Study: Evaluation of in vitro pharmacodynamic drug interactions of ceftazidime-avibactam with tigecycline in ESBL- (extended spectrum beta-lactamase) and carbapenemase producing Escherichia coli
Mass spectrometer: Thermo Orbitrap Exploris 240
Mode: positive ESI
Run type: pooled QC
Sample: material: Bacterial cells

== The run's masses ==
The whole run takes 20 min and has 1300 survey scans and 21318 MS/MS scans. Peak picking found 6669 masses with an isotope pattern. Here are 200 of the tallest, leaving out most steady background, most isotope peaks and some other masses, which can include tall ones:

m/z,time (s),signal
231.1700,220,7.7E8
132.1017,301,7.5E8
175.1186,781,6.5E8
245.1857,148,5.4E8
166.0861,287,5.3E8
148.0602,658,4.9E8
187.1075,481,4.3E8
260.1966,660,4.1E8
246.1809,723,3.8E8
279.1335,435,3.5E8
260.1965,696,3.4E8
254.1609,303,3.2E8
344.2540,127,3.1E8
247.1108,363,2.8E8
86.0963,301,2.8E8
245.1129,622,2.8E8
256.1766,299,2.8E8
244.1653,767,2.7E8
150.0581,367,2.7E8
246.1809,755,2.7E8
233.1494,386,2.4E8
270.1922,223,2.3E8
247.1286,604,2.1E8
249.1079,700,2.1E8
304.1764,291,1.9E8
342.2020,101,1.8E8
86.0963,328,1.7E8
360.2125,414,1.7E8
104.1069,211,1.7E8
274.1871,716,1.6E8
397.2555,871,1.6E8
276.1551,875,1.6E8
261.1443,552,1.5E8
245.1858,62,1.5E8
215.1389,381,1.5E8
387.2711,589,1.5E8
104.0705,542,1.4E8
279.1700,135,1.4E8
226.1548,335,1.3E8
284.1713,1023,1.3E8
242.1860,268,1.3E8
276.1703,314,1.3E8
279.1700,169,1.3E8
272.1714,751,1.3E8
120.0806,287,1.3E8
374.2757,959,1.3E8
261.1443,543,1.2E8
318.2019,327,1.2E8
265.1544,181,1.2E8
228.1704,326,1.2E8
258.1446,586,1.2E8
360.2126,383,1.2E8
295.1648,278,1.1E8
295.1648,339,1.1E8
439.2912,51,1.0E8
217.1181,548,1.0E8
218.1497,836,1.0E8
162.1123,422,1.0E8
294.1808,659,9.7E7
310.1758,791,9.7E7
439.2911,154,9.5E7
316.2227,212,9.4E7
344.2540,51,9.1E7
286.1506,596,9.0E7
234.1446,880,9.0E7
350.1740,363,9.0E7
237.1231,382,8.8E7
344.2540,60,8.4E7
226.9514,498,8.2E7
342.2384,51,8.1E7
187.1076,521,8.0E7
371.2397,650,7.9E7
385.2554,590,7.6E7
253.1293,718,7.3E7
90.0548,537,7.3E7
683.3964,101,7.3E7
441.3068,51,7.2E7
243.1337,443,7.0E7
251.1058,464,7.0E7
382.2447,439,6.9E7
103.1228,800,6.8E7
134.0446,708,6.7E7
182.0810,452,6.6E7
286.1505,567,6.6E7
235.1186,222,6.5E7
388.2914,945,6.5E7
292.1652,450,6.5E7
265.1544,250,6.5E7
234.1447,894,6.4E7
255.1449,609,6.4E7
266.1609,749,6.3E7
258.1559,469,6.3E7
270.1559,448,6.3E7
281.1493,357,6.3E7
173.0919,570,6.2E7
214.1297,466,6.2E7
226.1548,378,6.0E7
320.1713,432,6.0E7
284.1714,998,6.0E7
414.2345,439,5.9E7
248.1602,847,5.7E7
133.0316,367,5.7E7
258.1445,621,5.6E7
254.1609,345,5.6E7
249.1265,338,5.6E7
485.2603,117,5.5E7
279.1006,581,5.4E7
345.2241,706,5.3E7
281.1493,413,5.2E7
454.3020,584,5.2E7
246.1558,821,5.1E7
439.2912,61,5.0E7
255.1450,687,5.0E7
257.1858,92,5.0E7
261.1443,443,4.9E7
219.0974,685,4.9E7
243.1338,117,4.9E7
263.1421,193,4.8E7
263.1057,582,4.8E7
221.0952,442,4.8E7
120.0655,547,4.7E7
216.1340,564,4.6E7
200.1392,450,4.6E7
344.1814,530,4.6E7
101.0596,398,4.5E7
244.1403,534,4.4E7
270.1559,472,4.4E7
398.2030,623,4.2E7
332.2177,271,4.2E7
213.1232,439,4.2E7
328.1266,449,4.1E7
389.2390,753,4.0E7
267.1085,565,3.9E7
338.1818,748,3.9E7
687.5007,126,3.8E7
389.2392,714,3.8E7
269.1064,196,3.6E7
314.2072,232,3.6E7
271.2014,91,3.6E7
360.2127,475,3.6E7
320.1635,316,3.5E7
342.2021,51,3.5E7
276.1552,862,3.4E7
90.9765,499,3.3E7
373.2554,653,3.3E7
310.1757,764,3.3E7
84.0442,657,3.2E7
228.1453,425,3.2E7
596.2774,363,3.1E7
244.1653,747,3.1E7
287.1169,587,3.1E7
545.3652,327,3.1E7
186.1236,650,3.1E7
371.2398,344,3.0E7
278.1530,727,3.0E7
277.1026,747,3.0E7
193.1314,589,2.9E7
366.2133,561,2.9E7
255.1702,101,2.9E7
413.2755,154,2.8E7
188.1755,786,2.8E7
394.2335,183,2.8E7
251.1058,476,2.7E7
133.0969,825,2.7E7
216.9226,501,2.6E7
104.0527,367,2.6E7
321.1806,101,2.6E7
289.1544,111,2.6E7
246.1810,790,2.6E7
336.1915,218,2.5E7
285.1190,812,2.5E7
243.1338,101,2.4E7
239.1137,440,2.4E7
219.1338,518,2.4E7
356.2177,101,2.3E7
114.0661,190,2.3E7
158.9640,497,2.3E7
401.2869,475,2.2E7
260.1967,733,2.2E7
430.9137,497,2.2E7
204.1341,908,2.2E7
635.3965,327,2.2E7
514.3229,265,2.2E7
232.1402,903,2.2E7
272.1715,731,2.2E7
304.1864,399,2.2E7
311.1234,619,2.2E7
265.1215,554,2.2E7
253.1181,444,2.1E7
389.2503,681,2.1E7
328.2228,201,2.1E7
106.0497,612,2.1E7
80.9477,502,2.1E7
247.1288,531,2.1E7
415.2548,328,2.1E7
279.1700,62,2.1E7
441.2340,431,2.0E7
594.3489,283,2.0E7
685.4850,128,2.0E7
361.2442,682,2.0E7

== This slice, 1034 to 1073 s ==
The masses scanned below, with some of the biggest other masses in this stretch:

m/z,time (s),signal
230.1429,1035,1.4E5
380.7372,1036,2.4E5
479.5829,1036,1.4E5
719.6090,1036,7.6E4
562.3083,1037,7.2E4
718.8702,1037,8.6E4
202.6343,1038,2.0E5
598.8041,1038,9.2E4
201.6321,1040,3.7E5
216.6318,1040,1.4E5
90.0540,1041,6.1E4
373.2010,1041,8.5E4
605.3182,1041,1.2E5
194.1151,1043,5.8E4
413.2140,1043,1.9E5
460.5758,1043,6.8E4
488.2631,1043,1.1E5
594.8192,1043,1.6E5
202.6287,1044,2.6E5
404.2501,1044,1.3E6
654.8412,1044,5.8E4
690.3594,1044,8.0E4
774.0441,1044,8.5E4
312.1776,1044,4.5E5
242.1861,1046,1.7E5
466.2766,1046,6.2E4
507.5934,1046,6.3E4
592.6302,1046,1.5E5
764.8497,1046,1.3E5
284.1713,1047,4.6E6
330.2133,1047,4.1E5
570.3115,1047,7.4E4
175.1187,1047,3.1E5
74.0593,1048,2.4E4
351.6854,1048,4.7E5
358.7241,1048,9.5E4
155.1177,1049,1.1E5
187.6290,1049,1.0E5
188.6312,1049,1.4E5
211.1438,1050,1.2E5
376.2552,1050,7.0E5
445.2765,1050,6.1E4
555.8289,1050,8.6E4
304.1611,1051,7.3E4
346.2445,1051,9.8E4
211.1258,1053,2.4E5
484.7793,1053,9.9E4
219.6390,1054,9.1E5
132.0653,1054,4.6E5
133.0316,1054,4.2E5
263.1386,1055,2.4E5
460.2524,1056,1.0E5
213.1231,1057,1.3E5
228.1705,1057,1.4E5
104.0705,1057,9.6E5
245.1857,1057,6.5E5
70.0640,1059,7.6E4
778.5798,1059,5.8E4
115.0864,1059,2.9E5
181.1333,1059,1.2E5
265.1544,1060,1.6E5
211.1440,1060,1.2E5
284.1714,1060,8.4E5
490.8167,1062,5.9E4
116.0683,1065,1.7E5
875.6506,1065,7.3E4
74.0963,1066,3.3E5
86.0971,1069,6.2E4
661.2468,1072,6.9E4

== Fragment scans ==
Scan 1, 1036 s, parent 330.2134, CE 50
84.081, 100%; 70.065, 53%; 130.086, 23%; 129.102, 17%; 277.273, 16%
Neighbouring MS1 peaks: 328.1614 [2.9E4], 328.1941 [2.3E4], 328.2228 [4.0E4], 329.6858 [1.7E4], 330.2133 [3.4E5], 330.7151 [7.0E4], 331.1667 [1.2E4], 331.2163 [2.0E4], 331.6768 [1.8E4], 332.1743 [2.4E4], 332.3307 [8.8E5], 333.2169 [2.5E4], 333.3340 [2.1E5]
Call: Likely formula C14H27N5O4 ([M+H]+, ion C14H28N5O4+). Estimated probability 0.76.
Peak formulas, by exact mass:
  m/z 70.065 C4H8N+
  m/z 84.081 C5H10N+
  m/z 129.102 C6H13N2O+
  m/z 130.086 C6H12NO2+

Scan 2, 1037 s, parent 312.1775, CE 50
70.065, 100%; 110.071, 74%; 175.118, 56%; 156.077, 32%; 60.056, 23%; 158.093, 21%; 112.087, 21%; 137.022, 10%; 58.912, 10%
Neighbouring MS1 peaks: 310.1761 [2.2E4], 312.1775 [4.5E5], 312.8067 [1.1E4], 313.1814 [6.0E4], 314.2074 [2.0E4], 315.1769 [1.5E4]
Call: Tentatively arginylhistidine, N=C(N)NCCCC(N)C(=O)NC(Cc1cnc[nH]1)C(=O)O or a related isomer (C12H21N7O3, [M+H]+). Estimated probability 0.51. Class: Carboxylic acids and derivatives.
Structure candidates for C12H21N7O3 [M+H]+, most likely first:
  arginylhistidine, N=C(N)NCCCC(N)C(=O)NC(Cc1cnc[nH]1)C(=O)O, p=32%
  histidylarginine, NC(N)=NCCCC(NC(=O)C(N)Cc1cnc[nH]1)C(=O)O, p=5%
  none of these, p=63%
Peak formulas, by exact mass:
  m/z 70.065 C4H8N+
  m/z 110.071 C5H8N3+
  m/z 112.087 C5H10N3+
  m/z 137.022 C7H5O3+ (C5H17N7 lost)
  m/z 156.077 C6H10N3O2+ (C6H12N4O lost)
  m/z 175.118 C6H15N4O2+ (C6H7N3O lost)

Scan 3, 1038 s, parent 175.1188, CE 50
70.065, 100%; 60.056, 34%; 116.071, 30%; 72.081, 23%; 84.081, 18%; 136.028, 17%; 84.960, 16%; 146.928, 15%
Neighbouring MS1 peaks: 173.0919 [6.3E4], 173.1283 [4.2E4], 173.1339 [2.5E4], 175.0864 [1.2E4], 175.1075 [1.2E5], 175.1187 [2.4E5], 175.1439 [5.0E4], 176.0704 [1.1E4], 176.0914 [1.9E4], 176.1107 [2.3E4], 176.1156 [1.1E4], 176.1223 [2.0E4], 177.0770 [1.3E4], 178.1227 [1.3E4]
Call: [M+H]+ of C6H14N4O2, probably Arginine, NC(N)=NCCCC(N)C(=O)O. Estimated probability 0.86. Class: Carboxylic acids and derivatives.
Structure candidates for C6H14N4O2 [M+H]+, most likely first:
  Arginine, NC(N)=NCCCC(N)C(=O)O, p=86%
  none of these, p=14%
Peak formulas, by exact mass:
  m/z 70.065 C4H8N+ (C2H7N3O2 lost)
  m/z 72.081 C4H10N+ (C2H5N3O2 lost)
  m/z 84.081 C5H10N+ (CH5N3O2 lost)
  m/z 116.071 C5H10NO2+ (CH5N3 lost)

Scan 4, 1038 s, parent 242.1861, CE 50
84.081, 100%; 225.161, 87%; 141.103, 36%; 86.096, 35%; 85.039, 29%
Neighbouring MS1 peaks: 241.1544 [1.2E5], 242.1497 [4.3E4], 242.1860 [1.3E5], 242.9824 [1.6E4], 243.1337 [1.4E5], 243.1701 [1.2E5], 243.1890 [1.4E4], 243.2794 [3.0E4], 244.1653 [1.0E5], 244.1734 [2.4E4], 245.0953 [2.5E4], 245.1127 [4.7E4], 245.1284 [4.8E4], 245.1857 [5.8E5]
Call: Likely formula C12H23N3O2 ([M+H]+, ion C12H24N3O2+). Estimated probability 0.78.
Peak formulas, by exact mass:
  m/z 84.081 C5H10N+ (C7H14N2O2 lost)
  m/z 85.039 C3H5N2O+ (C9H19NO lost)
  m/z 86.096 C5H12N+ (C7H12N2O2 lost)
  m/z 141.103 C7H13N2O+ (C5H11NO lost)

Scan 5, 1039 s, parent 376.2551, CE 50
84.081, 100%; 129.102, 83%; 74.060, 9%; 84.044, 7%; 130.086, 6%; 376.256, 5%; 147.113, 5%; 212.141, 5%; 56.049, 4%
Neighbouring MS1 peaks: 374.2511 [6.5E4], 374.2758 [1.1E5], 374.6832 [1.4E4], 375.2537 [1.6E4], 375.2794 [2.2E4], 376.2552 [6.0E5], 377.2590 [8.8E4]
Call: Likely formula C16H33N5O5 ([M+H]+, ion C16H34N5O5+). Estimated probability 0.99. Class: Polypeptides.
Structure candidates for C16H33N5O5 [M+H]+, most likely first:
  lysylthreonyllysine, CC(O)C(NC(=O)C(N)CCCCN)C(=O)NC(CCCCN)C(=O)O, p=21%
  threonyllysyllysine, CC(O)C(N)C(=O)NC(CCCCN)C(=O)NC(CCCCN)C(=O)O, p=6%
  none of these, p=73%
Peak formulas, by exact mass:
  m/z 74.060 C3H8NO+
  m/z 84.044 C4H6NO+
  m/z 84.081 C5H10N+
  m/z 129.102 C6H13N2O+
  m/z 130.086 C6H12NO2+
  m/z 147.113 C6H15N2O2+
  m/z 376.256 C16H34N5O5+ precursor

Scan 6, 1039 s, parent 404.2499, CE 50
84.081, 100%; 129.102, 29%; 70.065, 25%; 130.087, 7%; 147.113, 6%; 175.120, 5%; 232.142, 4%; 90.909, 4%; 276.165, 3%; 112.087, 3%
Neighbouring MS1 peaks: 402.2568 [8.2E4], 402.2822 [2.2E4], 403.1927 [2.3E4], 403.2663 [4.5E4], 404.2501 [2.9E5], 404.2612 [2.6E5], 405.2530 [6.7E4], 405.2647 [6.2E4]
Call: Tentatively lysylglutamyllysine, NCCCCC(N)C(=O)NC(CCC(=O)O)C(=O)NC(CCCCN)C(=O)O or a related isomer (C17H33N5O6, [M+H]+). Estimated probability 0.63. Class: Polypeptides.
Peak formulas, by exact mass:
  m/z 70.065 C4H8N+
  m/z 84.081 C5H10N+
  m/z 129.102 C6H13N2O+
  m/z 130.087 C6H12NO2+
  m/z 147.113 C6H15N2O2+

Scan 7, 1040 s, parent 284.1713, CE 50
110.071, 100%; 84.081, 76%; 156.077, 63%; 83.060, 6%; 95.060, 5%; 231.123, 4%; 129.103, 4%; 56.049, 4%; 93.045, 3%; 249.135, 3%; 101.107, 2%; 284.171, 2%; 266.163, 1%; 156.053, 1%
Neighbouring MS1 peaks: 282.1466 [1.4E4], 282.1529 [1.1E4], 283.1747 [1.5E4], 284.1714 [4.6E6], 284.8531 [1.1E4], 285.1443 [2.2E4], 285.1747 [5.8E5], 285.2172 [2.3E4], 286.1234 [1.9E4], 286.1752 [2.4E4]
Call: Likely lysylhistidine, NCCCCC(N)C(=O)NC(Cc1cnc[nH]1)C(=O)O or a close isomer (C12H21N5O3, [M+H]+). Estimated probability 0.72. Class: Carboxylic acids and derivatives.
Peak formulas, by exact mass:
  m/z 83.060 C4H7N2+
  m/z 84.081 C5H10N+
  m/z 95.060 C5H7N2+ (C7H15N3O3 lost)
  m/z 110.071 C5H8N3+ (C7H14N2O3 lost)
  m/z 156.077 C6H10N3O2+ (C6H12N2O lost)
  m/z 284.171 C12H22N5O3+ precursor

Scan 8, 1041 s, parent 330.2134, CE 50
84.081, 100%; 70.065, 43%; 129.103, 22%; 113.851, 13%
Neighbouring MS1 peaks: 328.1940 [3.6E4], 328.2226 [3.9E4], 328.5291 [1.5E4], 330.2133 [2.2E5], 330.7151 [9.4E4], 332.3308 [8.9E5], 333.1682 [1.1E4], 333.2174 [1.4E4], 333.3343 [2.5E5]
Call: Likely formula C14H27N5O4 ([M+H]+, ion C14H28N5O4+). Estimated probability 0.77.
Peak formulas, by exact mass:
  m/z 70.065 C4H8N+
  m/z 84.081 C5H10N+
  m/z 129.103 C6H13N2O+

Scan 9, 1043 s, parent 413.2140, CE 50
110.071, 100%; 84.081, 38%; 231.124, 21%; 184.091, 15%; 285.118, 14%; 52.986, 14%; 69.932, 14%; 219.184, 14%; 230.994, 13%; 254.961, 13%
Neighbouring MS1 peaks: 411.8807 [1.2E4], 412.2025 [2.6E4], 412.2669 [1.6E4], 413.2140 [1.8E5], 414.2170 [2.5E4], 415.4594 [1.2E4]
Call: Likely formula C17H28N6O6 ([M+H]+, ion C17H29N6O6+). Estimated probability 0.96. Class: Polypeptides.
Structure candidates for C17H28N6O6 [M+H]+, most likely first:
  NCCCCC(N)C(=O)NC(Cc1cnc[nH]1)C(=O)NC(CCC(=O)O)C(=O)O, p=46%
  none of these, p=54%
Peak formulas, by exact mass:
  m/z 84.081 C5H10N+
  m/z 110.071 C5H8N3+
  m/z 231.124 C12H15N4O+ (C5H14N2O5 lost)

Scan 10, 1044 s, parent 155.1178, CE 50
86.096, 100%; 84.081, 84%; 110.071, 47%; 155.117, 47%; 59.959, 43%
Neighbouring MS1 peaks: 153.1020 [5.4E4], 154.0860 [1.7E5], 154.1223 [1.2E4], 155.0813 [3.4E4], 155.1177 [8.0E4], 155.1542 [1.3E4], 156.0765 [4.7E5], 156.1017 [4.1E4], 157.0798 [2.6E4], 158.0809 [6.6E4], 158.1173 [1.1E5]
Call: The ion is C8H15N2O+. Estimated probability 0.99.
Peak formulas, by exact mass:
  m/z 84.081 C5H10N+ (C3H5NO lost)
  m/z 86.096 C5H12N+ (C3H3NO lost)
  m/z 155.117 C8H15N2O+ precursor

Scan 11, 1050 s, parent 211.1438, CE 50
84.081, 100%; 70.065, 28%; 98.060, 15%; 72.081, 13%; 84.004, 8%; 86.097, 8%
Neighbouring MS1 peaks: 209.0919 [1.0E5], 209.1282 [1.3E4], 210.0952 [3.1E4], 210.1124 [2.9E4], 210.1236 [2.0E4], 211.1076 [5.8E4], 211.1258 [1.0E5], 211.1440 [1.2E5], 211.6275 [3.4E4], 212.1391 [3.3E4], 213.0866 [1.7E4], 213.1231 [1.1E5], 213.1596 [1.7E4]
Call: The ion is C11H19N2O2+. Estimated probability 1.00.
Peak formulas, by exact mass:
  m/z 70.065 C4H8N+ (C7H11NO2 lost)
  m/z 72.081 C4H10N+ (C7H9NO2 lost)
  m/z 84.081 C5H10N+ (C6H9NO2 lost)
  m/z 86.097 C5H12N+ (C6H7NO2 lost)
  m/z 98.060 C5H8NO+ (C6H11NO lost)

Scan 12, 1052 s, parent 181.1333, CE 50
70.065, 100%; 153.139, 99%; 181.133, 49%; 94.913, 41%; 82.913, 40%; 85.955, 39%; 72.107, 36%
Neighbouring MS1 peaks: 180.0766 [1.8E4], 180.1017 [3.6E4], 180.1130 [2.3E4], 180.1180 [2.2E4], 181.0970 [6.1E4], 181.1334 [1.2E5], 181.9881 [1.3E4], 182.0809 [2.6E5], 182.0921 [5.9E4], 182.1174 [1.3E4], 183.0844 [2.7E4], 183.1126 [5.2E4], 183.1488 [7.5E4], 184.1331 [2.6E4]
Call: The ion is C10H17N2O+. Estimated probability 0.93.
Structure candidates for C10H16N2O [M+H]+, most likely first:
  Smipine, O=CN1CCCCC1C1=NCCC1, p=24%
  2-(3,4-dihydro-2H-pyrrol-4-yl)piperidine-1-carbaldehyde, O=CN1CCCCC1C1C=NCC1, p=5%
  none of these, p=71%
Peak formulas, by exact mass:
  m/z 70.065 C4H8N+ (C6H9NO lost)
  m/z 153.139 C9H17N2+ (CO lost)
  m/z 181.133 C10H17N2O+ precursor

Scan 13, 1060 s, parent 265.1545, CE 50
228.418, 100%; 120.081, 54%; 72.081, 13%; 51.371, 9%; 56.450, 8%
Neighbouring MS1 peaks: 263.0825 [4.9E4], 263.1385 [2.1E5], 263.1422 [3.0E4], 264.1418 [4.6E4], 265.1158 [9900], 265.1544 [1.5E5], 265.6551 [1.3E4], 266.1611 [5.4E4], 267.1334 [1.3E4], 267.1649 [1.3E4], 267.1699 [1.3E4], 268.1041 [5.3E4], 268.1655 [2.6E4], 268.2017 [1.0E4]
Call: Likely Phenylalanylvaline, CC(C)C(NC(=O)C(N)Cc1ccccc1)C(=O)O or a close isomer (C14H20N2O3, [M+H]+). Much of the strong signal is not assigned to this ion.

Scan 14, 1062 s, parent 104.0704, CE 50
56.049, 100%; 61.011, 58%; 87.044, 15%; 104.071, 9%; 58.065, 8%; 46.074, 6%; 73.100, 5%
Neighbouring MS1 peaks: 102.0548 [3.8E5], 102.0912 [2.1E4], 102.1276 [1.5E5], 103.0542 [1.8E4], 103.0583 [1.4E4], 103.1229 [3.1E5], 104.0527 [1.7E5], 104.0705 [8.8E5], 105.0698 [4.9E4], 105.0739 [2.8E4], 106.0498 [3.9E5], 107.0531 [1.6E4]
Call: Likely formula C4H9NO2 ([M+H]+, ion C4H10NO2+). Estimated probability 0.86.
Structure candidates for C4H9NO2 [M+H]+, most likely first:
  (3-aminooxetan-3-yl)methanol, NC1(CO)COC1, p=11%
  none of these, p=89%
Peak formulas, by exact mass:
  m/z 56.049 C3H6N+ (CH4O2 lost)
  m/z 58.065 C3H8N+ (CH2O2 lost)
  m/z 87.044 C4H7O2+ (NH3 lost)
  m/z 104.071 C4H10NO2+ precursor

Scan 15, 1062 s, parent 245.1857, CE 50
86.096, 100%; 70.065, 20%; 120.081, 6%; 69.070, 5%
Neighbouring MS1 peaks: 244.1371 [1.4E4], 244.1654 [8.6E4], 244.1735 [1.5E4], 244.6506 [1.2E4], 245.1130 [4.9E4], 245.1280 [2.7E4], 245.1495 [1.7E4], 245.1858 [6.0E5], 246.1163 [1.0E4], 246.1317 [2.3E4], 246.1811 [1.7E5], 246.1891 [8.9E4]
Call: Tentatively H-Leu-Ile-OH, CCC(C)C(NC(=O)C(N)CC(C)C)C(=O)O or a related isomer (C12H24N2O3, [M+H]+). Estimated probability 0.58. Class: Carboxylic acids and derivatives.
Peak formulas, by exact mass:
  m/z 69.070 C5H9+ (C7H16N2O3 lost)
  m/z 70.065 C4H8N+ (C8H17NO3 lost)
  m/z 86.096 C5H12N+ (C7H13NO3 lost)
  m/z 120.081 C8H10N+

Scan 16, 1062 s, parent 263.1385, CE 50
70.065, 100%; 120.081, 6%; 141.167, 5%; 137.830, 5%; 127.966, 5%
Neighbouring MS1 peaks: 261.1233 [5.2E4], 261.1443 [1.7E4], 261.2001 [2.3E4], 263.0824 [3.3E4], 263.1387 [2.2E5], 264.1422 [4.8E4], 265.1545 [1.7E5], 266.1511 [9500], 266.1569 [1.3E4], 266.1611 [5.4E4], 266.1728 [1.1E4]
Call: Ion formula probably C14H19N2O3+. Estimated probability 0.57.
Structure candidates for C14H18N2O3 [M+H]+, most likely first:
  Prolylyphenylalanine, O=C(O)C(Cc1ccccc1)NC(=O)C1CCCN1, p=42%
  none of these, p=58%
Peak formulas, by exact mass:
  m/z 70.065 C4H8N+ (C10H11NO3 lost)
  m/z 120.081 C8H10N+ (C6H9NO3 lost)

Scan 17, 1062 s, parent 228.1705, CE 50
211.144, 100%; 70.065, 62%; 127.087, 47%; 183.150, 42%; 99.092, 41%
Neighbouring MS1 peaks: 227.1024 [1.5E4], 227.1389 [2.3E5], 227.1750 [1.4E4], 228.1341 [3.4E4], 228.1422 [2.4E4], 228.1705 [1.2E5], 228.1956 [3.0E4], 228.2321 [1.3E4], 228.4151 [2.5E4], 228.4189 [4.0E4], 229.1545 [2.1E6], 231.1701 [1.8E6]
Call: Likely formula C11H21N3O2 ([M+H]+, ion C11H22N3O2+). Estimated probability 0.86. Class: Carboxylic acids and derivatives. The spectrum may be mixed.
Peak formulas, by exact mass:
  m/z 70.065 C4H8N+ (C7H14N2O2 lost)
  m/z 99.092 C5H11N2+ (C6H11NO2 lost)
  m/z 127.087 C6H11N2O+ (C5H11NO lost)
  m/z 211.144 C11H19N2O2+ (NH3 lost)

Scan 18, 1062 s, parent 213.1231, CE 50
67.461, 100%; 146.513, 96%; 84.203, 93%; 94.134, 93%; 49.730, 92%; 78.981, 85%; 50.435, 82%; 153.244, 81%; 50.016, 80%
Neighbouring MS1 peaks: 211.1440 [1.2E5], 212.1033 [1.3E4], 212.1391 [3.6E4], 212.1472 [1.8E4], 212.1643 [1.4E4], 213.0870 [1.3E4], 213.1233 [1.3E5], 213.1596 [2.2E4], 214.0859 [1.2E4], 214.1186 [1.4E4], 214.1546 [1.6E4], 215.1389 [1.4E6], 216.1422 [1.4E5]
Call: The ion is C10H17N2O3+. A better scan would help confirm this. Much of the strong signal is not assigned to this ion.

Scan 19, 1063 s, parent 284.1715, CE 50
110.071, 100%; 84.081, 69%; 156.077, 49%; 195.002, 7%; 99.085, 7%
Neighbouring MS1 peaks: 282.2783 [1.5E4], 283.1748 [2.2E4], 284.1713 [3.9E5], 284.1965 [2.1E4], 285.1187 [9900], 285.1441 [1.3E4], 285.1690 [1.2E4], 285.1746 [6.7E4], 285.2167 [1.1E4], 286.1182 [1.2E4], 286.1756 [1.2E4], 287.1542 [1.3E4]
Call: Likely lysylhistidine, NCCCCC(N)C(=O)NC(Cc1cnc[nH]1)C(=O)O or a close isomer (C12H21N5O3, [M+H]+). Estimated probability 0.71. Class: Carboxylic acids and derivatives.
Peak formulas, by exact mass:
  m/z 84.081 C5H10N+
  m/z 110.071 C5H8N3+ (C7H14N2O3 lost)
  m/z 156.077 C6H10N3O2+ (C6H12N2O lost)

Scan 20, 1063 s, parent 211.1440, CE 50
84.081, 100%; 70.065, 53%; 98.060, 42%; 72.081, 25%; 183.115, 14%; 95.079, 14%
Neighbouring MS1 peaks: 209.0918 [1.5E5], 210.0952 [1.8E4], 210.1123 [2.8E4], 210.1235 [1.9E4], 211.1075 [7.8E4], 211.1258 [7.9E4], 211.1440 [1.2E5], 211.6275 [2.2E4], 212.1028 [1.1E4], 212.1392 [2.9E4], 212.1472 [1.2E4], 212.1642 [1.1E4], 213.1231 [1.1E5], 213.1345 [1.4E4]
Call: Likely formula C11H18N2O2 ([M+H]+, ion C11H19N2O2+). Estimated probability 0.84. The spectrum may be mixed.
Structure candidates for C11H18N2O2 [M+H]+, most likely first:
  Cyclo(proline-leucine), CC(C)CC1NC(=O)C2CCCN2C1=O, p=16%
  CC(C)C1C(=O)N2CCCC2C(=O)N1C, p=10%
  none of these, p=74%
Peak formulas, by exact mass:
  m/z 70.065 C4H8N+ (C7H11NO2 lost)
  m/z 72.081 C4H10N+ (C7H9NO2 lost)
  m/z 84.081 C5H10N+ (C6H9NO2 lost)
  m/z 98.060 C5H8NO+ (C6H11NO lost)

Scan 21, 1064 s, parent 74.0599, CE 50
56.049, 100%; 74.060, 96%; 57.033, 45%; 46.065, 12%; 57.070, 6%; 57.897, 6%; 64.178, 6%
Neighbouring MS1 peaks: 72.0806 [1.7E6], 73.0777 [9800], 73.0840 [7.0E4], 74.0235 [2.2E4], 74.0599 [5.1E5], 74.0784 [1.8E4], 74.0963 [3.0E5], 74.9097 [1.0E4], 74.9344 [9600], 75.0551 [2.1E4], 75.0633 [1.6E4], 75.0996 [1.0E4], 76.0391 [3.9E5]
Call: Likely formula C3H7NO ([M+H]+, ion C3H8NO+). Estimated probability 0.89.
Structure candidates for C3H7NO [M+H]+, most likely first:
  Aminoacetone, CC(=O)CN, p=39%
  Propanamide, CCC(N)=O, p=9%
  2-aminoprop-2-en-1-ol, C=C(N)CO, p=3%
  none of these, p=49%
Peak formulas, by exact mass:
  m/z 46.065 C2H8N+ (CO lost)
  m/z 56.049 C3H6N+ (H2O lost)
  m/z 57.033 C3H5O+ (NH3 lost)
  m/z 74.060 C3H8NO+ precursor

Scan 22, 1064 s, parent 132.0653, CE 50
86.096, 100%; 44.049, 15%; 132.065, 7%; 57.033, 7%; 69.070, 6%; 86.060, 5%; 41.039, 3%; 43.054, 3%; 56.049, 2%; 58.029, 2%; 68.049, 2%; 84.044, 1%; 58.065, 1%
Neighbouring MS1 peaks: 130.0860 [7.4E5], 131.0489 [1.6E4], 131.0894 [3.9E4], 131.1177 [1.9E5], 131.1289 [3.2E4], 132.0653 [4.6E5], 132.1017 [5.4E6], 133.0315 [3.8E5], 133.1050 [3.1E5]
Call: The ion is C5H10NO3+. Much of the strong signal is not assigned to this ion. The spectrum may be mixed.

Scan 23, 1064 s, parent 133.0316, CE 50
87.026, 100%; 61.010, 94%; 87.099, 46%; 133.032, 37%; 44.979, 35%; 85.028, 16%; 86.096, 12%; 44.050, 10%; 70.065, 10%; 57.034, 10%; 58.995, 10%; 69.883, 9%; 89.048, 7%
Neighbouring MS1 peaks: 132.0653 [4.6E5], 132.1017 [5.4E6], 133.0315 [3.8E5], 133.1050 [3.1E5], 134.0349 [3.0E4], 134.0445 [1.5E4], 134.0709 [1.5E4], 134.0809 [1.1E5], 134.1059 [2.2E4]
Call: Losses from the precursor: CH2O2 to 87.026. Small ions: 85.028 C4H5O2+, 57.034 C3H5O+. The spectrum may be mixed.

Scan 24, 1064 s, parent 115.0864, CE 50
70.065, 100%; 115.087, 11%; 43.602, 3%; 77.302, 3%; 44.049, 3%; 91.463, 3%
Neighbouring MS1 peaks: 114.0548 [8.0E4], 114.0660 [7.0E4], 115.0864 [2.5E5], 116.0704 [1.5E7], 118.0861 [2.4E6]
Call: The ion is C5H11N2O+. Estimated probability 1.00. Class: Carboxylic acids and derivatives.
Structure candidates, most likely first:
  3-aminopiperidin-2-one, NC1CCCNC1=O as [M+H]+, p=22%
  Ornithine, NCCCC(N)C(=O)O as [M+H-H2O]+, p=16%
  prolinamide, NC(=O)C1CCCN1 as [M+H]+, p=4%
  none of these, p=58%
Peak formulas, by exact mass:
  m/z 70.065 C4H8N+ (CH3NO lost)
  m/z 115.087 C5H11N2O+ precursor

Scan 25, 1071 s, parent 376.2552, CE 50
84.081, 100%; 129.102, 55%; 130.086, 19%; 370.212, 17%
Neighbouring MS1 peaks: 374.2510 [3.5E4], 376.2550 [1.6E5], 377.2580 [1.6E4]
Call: Likely formula C16H33N5O5 ([M+H]+, ion C16H34N5O5+). Estimated probability 0.98. Class: Polypeptides.
Structure candidates for C16H33N5O5 [M+H]+, most likely first:
  lysylthreonyllysine, CC(O)C(NC(=O)C(N)CCCCN)C(=O)NC(CCCCN)C(=O)O, p=21%
  threonyllysyllysine, CC(O)C(N)C(=O)NC(CCCCN)C(=O)NC(CCCCN)C(=O)O, p=6%
  none of these, p=73%
Peak formulas, by exact mass:
  m/z 84.081 C5H10N+
  m/z 129.102 C6H13N2O+
  m/z 130.086 C6H12NO2+

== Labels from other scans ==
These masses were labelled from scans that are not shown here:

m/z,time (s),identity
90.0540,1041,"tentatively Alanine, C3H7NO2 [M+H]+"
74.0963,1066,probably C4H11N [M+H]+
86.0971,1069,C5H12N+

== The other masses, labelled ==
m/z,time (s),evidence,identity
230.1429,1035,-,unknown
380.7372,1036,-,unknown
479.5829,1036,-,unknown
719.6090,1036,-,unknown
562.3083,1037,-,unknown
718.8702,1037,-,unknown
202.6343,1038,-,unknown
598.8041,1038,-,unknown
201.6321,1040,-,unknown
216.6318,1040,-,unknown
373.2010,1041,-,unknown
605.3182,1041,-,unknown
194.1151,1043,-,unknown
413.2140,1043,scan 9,probably C17H28N6O6 [M+H]+
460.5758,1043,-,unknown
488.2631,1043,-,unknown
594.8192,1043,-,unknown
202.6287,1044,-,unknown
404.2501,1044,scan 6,"tentatively lysylglutamyllysine or an isomer, C17H33N5O6 [M+H]+"
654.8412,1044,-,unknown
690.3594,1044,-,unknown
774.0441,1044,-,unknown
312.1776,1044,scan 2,"tentatively arginylhistidine or an isomer, C12H21N7O3 [M+H]+"
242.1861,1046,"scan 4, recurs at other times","probably C12H23N3O2 [M+H]+ (perhaps background, or a peak's tail)"
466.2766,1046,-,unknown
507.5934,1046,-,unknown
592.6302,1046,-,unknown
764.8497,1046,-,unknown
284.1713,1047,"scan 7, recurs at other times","likely lysylhistidine or an isomer, C12H21N5O3 [M+H]+ (perhaps background, or a peak's tail)"
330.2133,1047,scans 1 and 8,probably C14H27N5O4 [M+H]+
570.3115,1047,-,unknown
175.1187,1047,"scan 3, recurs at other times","likely Arginine, C6H14N4O2 [M+H]+ (perhaps background, or a peak's tail)"
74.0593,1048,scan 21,probably C3H7NO [M+H]+
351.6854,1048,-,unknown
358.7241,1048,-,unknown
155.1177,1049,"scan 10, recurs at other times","C8H15N2O+ (perhaps background, or a peak's tail)"
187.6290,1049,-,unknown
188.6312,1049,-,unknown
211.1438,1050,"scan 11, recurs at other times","C11H19N2O2+ (perhaps background, or a peak's tail)"
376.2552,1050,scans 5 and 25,probably C16H33N5O5 [M+H]+
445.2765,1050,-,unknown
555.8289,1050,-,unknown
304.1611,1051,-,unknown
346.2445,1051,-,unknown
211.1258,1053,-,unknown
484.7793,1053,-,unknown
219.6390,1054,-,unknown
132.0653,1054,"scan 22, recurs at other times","probably C5H10NO3+ (the spectrum may be mixed) (perhaps background, or a peak's tail)"
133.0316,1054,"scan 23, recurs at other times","unknown (perhaps background, or a peak's tail)"
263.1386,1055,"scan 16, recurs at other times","tentatively C14H19N2O3+ (perhaps background, or a peak's tail)"
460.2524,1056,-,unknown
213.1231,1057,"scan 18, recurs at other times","probably C10H17N2O3+ (the spectrum may be mixed) (perhaps background, or a peak's tail)"
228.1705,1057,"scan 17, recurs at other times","probably C11H21N3O2 [M+H]+ (the spectrum may be mixed) (perhaps background, or a peak's tail)"
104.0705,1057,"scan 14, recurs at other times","probably C4H9NO2 [M+H]+ (perhaps background, or a peak's tail)"
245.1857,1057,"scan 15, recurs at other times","tentatively H-Leu-Ile-OH or an isomer, C12H24N2O3 [M+H]+ (perhaps background, or a peak's tail)"
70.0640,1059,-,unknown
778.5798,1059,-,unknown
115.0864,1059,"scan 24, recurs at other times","C5H11N2O+ (perhaps background, or a peak's tail)"
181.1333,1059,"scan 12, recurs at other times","C10H17N2O+ (perhaps background, or a peak's tail)"
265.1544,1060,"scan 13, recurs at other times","likely Phenylalanylvaline or an isomer, C14H20N2O3 [M+H]+ (the spectrum may be mixed) (perhaps background, or a peak's tail)"
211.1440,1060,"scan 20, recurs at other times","probably C11H18N2O2 [M+H]+ (the spectrum may be mixed) (perhaps background, or a peak's tail)"
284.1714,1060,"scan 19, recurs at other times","likely lysylhistidine or an isomer, C12H21N5O3 [M+H]+ (perhaps background, or a peak's tail)"
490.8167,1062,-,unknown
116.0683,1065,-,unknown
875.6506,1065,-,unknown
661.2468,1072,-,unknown